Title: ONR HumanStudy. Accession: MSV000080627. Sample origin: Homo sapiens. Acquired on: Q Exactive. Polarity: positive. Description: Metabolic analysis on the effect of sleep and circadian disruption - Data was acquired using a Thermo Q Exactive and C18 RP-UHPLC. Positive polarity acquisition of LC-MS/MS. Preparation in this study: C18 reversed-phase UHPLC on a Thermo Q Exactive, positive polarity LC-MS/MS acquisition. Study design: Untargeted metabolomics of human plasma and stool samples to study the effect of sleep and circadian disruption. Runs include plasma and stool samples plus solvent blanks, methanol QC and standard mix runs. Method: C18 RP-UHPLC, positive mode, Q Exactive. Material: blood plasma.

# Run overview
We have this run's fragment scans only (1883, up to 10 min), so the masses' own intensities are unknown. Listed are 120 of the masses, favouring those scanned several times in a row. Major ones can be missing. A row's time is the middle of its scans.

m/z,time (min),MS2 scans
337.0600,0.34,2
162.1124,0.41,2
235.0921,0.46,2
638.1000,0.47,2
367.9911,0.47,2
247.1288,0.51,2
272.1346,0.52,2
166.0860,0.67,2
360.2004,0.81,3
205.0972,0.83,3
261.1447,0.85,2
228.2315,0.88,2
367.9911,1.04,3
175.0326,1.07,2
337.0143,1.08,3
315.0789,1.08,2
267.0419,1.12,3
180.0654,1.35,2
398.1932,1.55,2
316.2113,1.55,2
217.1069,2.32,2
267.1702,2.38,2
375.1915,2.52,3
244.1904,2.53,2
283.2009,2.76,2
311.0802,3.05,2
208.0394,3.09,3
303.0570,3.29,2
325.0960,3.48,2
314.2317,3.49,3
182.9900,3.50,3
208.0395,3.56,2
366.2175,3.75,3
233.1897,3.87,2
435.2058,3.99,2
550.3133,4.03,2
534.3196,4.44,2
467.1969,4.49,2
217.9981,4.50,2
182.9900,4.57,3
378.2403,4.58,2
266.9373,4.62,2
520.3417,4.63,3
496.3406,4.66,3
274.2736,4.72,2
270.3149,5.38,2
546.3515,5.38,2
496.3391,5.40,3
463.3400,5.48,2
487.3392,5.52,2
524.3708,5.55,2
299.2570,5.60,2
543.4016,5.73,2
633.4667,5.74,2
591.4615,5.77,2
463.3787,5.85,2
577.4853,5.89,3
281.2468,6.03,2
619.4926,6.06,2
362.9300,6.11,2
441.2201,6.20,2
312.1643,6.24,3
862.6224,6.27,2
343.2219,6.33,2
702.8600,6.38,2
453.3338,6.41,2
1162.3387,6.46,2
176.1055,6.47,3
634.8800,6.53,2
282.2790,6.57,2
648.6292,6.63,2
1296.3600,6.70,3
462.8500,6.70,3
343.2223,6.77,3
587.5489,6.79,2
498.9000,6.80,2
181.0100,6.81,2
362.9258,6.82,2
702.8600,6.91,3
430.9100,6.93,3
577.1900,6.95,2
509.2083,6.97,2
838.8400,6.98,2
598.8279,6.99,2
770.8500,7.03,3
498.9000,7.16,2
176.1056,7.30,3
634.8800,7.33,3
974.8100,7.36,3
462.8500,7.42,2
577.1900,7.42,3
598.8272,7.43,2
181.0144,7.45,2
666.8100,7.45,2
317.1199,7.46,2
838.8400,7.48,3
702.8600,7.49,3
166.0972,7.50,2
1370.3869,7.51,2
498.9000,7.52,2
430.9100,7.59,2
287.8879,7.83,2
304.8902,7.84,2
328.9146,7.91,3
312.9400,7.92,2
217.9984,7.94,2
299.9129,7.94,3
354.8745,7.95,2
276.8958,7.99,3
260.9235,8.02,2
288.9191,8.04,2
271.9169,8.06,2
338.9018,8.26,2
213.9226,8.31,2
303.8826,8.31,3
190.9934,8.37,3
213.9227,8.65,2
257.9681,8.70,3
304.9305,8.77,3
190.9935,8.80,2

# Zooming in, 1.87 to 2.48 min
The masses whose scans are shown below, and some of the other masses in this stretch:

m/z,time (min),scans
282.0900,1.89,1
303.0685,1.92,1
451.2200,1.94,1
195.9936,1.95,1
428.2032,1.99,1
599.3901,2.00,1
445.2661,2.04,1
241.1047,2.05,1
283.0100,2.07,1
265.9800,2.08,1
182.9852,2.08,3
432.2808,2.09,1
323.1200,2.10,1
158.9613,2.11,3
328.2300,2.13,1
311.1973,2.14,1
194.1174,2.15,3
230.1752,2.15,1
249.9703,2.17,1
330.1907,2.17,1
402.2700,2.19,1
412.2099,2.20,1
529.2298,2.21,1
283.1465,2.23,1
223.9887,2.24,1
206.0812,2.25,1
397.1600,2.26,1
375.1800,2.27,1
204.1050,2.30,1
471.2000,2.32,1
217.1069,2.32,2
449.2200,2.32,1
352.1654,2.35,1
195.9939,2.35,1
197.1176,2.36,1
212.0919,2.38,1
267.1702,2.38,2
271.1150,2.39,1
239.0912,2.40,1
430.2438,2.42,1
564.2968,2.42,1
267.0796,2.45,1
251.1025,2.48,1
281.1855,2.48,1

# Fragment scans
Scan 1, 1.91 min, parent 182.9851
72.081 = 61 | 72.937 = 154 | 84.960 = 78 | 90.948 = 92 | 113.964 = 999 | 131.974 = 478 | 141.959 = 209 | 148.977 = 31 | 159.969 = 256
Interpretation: Reads as inorganic or metal-containing ion. Confidence 0.80.

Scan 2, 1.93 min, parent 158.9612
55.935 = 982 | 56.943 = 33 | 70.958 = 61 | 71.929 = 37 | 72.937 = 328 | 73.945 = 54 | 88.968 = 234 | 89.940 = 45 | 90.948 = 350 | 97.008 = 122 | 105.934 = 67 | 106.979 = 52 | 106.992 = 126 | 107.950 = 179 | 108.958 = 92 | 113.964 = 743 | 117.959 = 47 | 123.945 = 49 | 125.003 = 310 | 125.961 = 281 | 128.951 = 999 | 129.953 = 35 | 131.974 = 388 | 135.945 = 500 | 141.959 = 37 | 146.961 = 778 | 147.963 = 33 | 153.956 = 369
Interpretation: Reads as inorganic or metal-containing ion. Confidence 0.80.

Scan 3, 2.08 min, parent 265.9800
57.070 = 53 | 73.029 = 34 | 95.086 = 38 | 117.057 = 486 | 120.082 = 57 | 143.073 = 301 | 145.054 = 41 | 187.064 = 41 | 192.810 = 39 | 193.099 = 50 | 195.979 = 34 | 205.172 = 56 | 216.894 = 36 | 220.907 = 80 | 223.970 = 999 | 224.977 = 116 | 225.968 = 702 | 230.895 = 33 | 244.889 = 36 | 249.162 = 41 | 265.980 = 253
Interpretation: Ion formula probably C11H9BrNO2+. Confidence 0.63.
Peaks:
- 265.980 C11H9BrNO2+ (precursor)
- 224.977 C9H8BrNO+•
- 223.970 C9H7BrNO+ (loss of C2H2O)
- 143.073 C10H9N+•
- 117.057 C8H7N+•

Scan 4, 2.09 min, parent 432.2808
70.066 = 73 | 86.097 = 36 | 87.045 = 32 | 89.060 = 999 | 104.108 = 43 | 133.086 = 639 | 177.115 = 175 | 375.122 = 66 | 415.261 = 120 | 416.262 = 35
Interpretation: [M+NH4]+ of C18H38O10, probably Nonaethylene glycol, OCCOCCOCCOCCOCCOCCOCCOCCOCCO. Confidence 0.86. Likely class: Organooxygen compounds.
Peaks:
- 177.115 C11H15NO+•
- 133.086 C6H13O3+ from *CCOCCOCCO
- 89.060 C4H9O2+ from *CCOCCO
Possible structures for C18H38O10 [M+NH4]+ (probability):
- Nonaethylene glycol, OCCOCCOCCOCCOCCOCCOCCOCCOCCO: 0.86
- none of these: 0.14

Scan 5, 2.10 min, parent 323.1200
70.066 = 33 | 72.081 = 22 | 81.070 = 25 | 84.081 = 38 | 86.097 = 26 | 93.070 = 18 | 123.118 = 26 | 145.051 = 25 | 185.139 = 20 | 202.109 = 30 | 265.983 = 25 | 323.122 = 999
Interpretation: [M+H-H2O]+ of C19H20N2O2S; best candidate, uncertain: Nilofabicin, Cc1c(N)cccc1Cn1ccc(OCCc2cccs2)cc1=O. Confidence 0.55.
Peaks:
- 323.122 C19H19N2OS+ (precursor)
- 202.109 C12H14N2O+•
- 145.051 C9H7NO+•
- 93.070 C7H9+
- 86.097 C5H12N+
- 84.081 C5H10N+
- 81.070 C6H9+
- 72.081 C4H10N+
- 70.066 C4H8N+
Possible structures for C19H20N2O2S [M+H-H2O]+ (probability):
- Nilofabicin, Cc1c(N)cccc1Cn1ccc(OCCc2cccs2)cc1=O: 0.55
- none of these: 0.45

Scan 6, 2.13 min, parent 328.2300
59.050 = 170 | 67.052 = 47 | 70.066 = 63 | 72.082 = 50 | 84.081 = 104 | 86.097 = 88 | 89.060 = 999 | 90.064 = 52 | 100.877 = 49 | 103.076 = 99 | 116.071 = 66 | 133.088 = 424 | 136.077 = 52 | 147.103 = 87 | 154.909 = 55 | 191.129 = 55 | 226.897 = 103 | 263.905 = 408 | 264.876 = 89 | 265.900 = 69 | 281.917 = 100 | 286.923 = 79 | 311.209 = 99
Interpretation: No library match. No formula scored well. Low-mass fragments fit 116.071 C5H10NO2+, 103.076 C5H11O2+, 89.060 C4H9O2+, 86.097 C5H12N+, 84.081 C5H10N+, 70.066 C4H8N+, 59.050 C3H7O+.

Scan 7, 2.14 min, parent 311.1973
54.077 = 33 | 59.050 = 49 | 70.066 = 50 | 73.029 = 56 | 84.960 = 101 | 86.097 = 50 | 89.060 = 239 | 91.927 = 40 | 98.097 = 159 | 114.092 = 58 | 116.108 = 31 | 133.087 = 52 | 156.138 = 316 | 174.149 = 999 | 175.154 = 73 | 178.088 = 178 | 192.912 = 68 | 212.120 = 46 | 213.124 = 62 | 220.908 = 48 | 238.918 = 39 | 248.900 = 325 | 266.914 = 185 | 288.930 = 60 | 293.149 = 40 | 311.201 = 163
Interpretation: Ion formula probably C16H27N2O4+. Confidence 0.75.
Peaks:
- 213.124 C10H17N2O3+ (loss of C6H10O)
- 174.149 C9H20NO2+
- 156.138 C9H18NO+
- 98.097 C6H12N+
- 86.097 C5H12N+
- 73.029 C3H5O2+
- 70.066 C4H8N+
- 59.050 C3H7O+
Possible structures for C16H26N2O4 [M+H]+ (probability):
- CC(O)CN(CC(C)O)CC(C)OC(=O)Nc1ccccc1 (in silico): 0.15
- none of these: 0.85

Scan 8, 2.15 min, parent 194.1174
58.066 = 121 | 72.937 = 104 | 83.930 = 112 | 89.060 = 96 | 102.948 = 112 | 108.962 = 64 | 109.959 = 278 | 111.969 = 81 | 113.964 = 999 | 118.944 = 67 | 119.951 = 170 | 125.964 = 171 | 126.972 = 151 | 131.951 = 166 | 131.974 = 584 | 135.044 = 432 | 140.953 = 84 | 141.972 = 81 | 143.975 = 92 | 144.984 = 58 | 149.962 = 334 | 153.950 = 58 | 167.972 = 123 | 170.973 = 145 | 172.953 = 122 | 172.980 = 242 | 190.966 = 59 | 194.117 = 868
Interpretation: Ion formula probably C11H16NO2+. Much of the strong signal is not assigned to this ion.

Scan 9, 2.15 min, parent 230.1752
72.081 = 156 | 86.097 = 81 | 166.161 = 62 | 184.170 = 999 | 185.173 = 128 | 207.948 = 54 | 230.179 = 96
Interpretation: Likely formula C12H23NO3 ([M+H]+, ion C12H24NO3+). A better scan would help confirm this. Confidence 0.92.
Peaks:
- 184.170 C11H22NO+ (loss of CH2O2)
- 86.097 C5H12N+
- 72.081 C4H10N+

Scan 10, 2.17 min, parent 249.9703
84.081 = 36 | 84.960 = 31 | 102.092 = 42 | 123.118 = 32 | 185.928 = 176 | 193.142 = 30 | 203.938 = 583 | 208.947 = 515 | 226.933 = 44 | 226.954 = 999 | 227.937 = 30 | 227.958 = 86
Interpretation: Reads as inorganic or metal-containing ion. Confidence 0.80.

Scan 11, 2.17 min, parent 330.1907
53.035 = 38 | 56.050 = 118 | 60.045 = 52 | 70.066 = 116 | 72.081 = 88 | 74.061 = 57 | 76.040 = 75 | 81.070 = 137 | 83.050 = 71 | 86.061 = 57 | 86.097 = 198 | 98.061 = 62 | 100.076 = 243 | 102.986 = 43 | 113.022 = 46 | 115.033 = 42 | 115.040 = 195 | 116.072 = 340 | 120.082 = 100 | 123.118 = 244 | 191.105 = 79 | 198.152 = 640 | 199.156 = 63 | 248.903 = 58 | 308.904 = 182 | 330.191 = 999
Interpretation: Composition C16H28NO6+; not identified further.

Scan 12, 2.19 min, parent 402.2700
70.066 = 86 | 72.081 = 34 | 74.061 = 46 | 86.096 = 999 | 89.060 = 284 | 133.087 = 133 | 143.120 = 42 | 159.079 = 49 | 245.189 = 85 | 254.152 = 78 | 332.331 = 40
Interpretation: Composition C17H40NO9+; not identified further. A better scan would help confirm this. Confidence 0.96.
Peaks:
- 89.060 C4H9O2+

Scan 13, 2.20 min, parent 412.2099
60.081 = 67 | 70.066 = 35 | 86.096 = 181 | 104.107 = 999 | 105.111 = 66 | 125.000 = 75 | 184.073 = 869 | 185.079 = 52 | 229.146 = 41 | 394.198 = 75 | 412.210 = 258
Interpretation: A weak lead: LPC 9:1;O, C17H34NO8P, [M+H]+. Confidence 0.75.
Peaks:
- 412.210 C17H35NO8P+ (precursor)
- 394.198 C17H33NO7P+ (loss of H2O)
- 184.073 C5H15NO4P+
- 125.000 C2H6O4P+
- 104.107 C5H14NO+
- 86.096 C5H12N+
- 60.081 C3H10N+

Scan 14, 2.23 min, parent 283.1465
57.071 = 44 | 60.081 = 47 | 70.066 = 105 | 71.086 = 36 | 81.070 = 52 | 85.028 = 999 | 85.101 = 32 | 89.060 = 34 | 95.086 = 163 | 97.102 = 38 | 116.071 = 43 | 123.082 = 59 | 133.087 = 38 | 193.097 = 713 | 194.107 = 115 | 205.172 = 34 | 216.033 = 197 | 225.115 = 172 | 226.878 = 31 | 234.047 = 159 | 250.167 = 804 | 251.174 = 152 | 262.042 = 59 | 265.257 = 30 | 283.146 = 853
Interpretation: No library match. Formula candidates: C14H23N2O2S+, score 0.29. Low-mass fragments fit 95.086 C7H11+, 85.028 C4H5O2+, 81.070 C6H9+, 70.066 C4H8N+.

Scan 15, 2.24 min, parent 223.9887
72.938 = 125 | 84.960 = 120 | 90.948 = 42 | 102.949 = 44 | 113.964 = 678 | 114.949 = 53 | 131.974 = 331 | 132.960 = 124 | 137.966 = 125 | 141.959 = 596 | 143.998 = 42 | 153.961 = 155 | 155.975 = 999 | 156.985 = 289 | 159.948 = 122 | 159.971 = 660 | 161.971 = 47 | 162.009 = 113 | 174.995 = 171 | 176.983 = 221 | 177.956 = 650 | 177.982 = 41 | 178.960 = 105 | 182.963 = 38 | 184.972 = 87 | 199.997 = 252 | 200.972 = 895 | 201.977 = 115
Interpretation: Reads as inorganic or metal-containing ion. Confidence 0.80.

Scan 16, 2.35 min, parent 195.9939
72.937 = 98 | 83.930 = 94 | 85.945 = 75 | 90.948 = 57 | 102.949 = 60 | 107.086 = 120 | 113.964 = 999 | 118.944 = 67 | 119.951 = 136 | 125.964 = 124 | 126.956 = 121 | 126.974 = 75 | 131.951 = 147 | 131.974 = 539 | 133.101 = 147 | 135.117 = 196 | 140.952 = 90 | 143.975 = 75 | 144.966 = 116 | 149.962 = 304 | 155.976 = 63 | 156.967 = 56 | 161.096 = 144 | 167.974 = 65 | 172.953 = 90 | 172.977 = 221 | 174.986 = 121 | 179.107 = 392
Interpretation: Reads as inorganic or metal-containing ion. Confidence 0.80.

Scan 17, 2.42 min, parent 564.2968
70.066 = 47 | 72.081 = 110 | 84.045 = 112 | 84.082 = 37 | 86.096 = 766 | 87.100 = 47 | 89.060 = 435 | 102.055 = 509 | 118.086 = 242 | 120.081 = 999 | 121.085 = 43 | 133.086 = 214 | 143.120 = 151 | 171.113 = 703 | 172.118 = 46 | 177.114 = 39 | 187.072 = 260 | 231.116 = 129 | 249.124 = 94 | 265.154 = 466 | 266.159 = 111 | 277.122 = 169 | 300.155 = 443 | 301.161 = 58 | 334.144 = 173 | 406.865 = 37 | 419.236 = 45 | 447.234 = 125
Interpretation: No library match. No formula scored well. Low-mass fragments fit 133.086 C6H13O3+, 120.081 C8H10N+, 118.086 C5H12NO2+, 102.055 C4H8NO2+, 89.060 C4H9O2+, 86.096 C5H12N+, 84.045 C4H6NO+, 72.081 C4H10N+.

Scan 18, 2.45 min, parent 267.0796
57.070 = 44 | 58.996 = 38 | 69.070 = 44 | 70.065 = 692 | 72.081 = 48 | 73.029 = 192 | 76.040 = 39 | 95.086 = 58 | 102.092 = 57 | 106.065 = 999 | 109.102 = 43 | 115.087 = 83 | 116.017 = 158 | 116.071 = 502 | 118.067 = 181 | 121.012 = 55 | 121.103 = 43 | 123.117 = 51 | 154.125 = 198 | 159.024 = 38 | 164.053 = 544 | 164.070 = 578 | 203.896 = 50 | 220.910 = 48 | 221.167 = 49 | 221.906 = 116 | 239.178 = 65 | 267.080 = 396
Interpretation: Likely formula C12H14N2O3S ([M+H]+, ion C12H15N2O3S+). Confidence 0.80.
Peaks:
- 267.080 C12H15N2O3S+ (precursor)
- 164.070 C9H10NO2+
- 164.053 C9H10NS+
- 123.117 C9H15+
- 116.071 C5H10NO2+
- 116.017 C4H6NOS+
- 115.087 C5H11N2O+
- 109.102 C8H13+
- 106.065 C7H8N+
- 95.086 C7H11+
- 73.029 C3H5O2+
- 72.081 C4H10N+
- 70.065 C4H8N+
- 69.070 C5H9+
- 57.070 C4H9+

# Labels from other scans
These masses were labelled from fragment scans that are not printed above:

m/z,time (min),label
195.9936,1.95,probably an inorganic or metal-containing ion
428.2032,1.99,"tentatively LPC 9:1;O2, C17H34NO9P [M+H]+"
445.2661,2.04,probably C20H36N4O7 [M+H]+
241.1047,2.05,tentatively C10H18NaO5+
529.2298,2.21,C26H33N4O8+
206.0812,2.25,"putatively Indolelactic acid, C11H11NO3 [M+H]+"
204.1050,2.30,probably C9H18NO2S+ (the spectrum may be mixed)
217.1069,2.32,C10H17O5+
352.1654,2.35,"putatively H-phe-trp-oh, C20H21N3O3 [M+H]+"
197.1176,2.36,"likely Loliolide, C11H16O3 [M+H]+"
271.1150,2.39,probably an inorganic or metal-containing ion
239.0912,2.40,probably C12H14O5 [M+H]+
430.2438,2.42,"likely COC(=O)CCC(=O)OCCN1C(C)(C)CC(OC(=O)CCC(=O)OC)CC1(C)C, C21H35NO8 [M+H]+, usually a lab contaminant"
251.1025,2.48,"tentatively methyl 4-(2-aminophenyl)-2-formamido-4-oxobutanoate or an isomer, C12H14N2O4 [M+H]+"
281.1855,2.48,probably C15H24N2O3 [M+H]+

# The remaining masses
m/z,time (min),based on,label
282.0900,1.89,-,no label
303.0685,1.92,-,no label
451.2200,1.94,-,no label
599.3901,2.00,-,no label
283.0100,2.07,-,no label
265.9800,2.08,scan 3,tentatively C11H9BrNO2+
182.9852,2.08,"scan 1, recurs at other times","probably an inorganic or metal-containing ion (perhaps background, or a peak's tail)"
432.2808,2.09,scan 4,"likely Nonaethylene glycol, C18H38O10 [M+NH4]+, usually a lab contaminant"
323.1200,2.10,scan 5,"tentatively Nilofabicin, C19H20N2O2S [M+H-H2O]+"
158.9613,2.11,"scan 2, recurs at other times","probably an inorganic or metal-containing ion (perhaps background, or a peak's tail)"
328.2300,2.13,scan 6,no label
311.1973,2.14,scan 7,tentatively C16H27N2O4+
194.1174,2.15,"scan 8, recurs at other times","tentatively C11H16NO2+ (the spectrum may be mixed) (perhaps background, or a peak's tail)"
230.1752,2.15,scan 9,probably C12H23NO3 [M+H]+
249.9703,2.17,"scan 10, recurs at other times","probably an inorganic or metal-containing ion (perhaps background, or a peak's tail)"
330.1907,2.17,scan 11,probably C16H28NO6+
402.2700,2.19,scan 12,probably C17H40NO9+
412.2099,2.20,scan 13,"tentatively LPC 9:1;O, C17H34NO8P [M+H]+"
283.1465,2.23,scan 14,no label
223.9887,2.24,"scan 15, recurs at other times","probably an inorganic or metal-containing ion (perhaps background, or a peak's tail)"
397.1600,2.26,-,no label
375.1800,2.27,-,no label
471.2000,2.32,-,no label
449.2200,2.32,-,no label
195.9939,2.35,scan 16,probably an inorganic or metal-containing ion
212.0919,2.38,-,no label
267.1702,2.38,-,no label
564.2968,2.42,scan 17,no label
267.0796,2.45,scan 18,probably C12H14N2O3S [M+H]+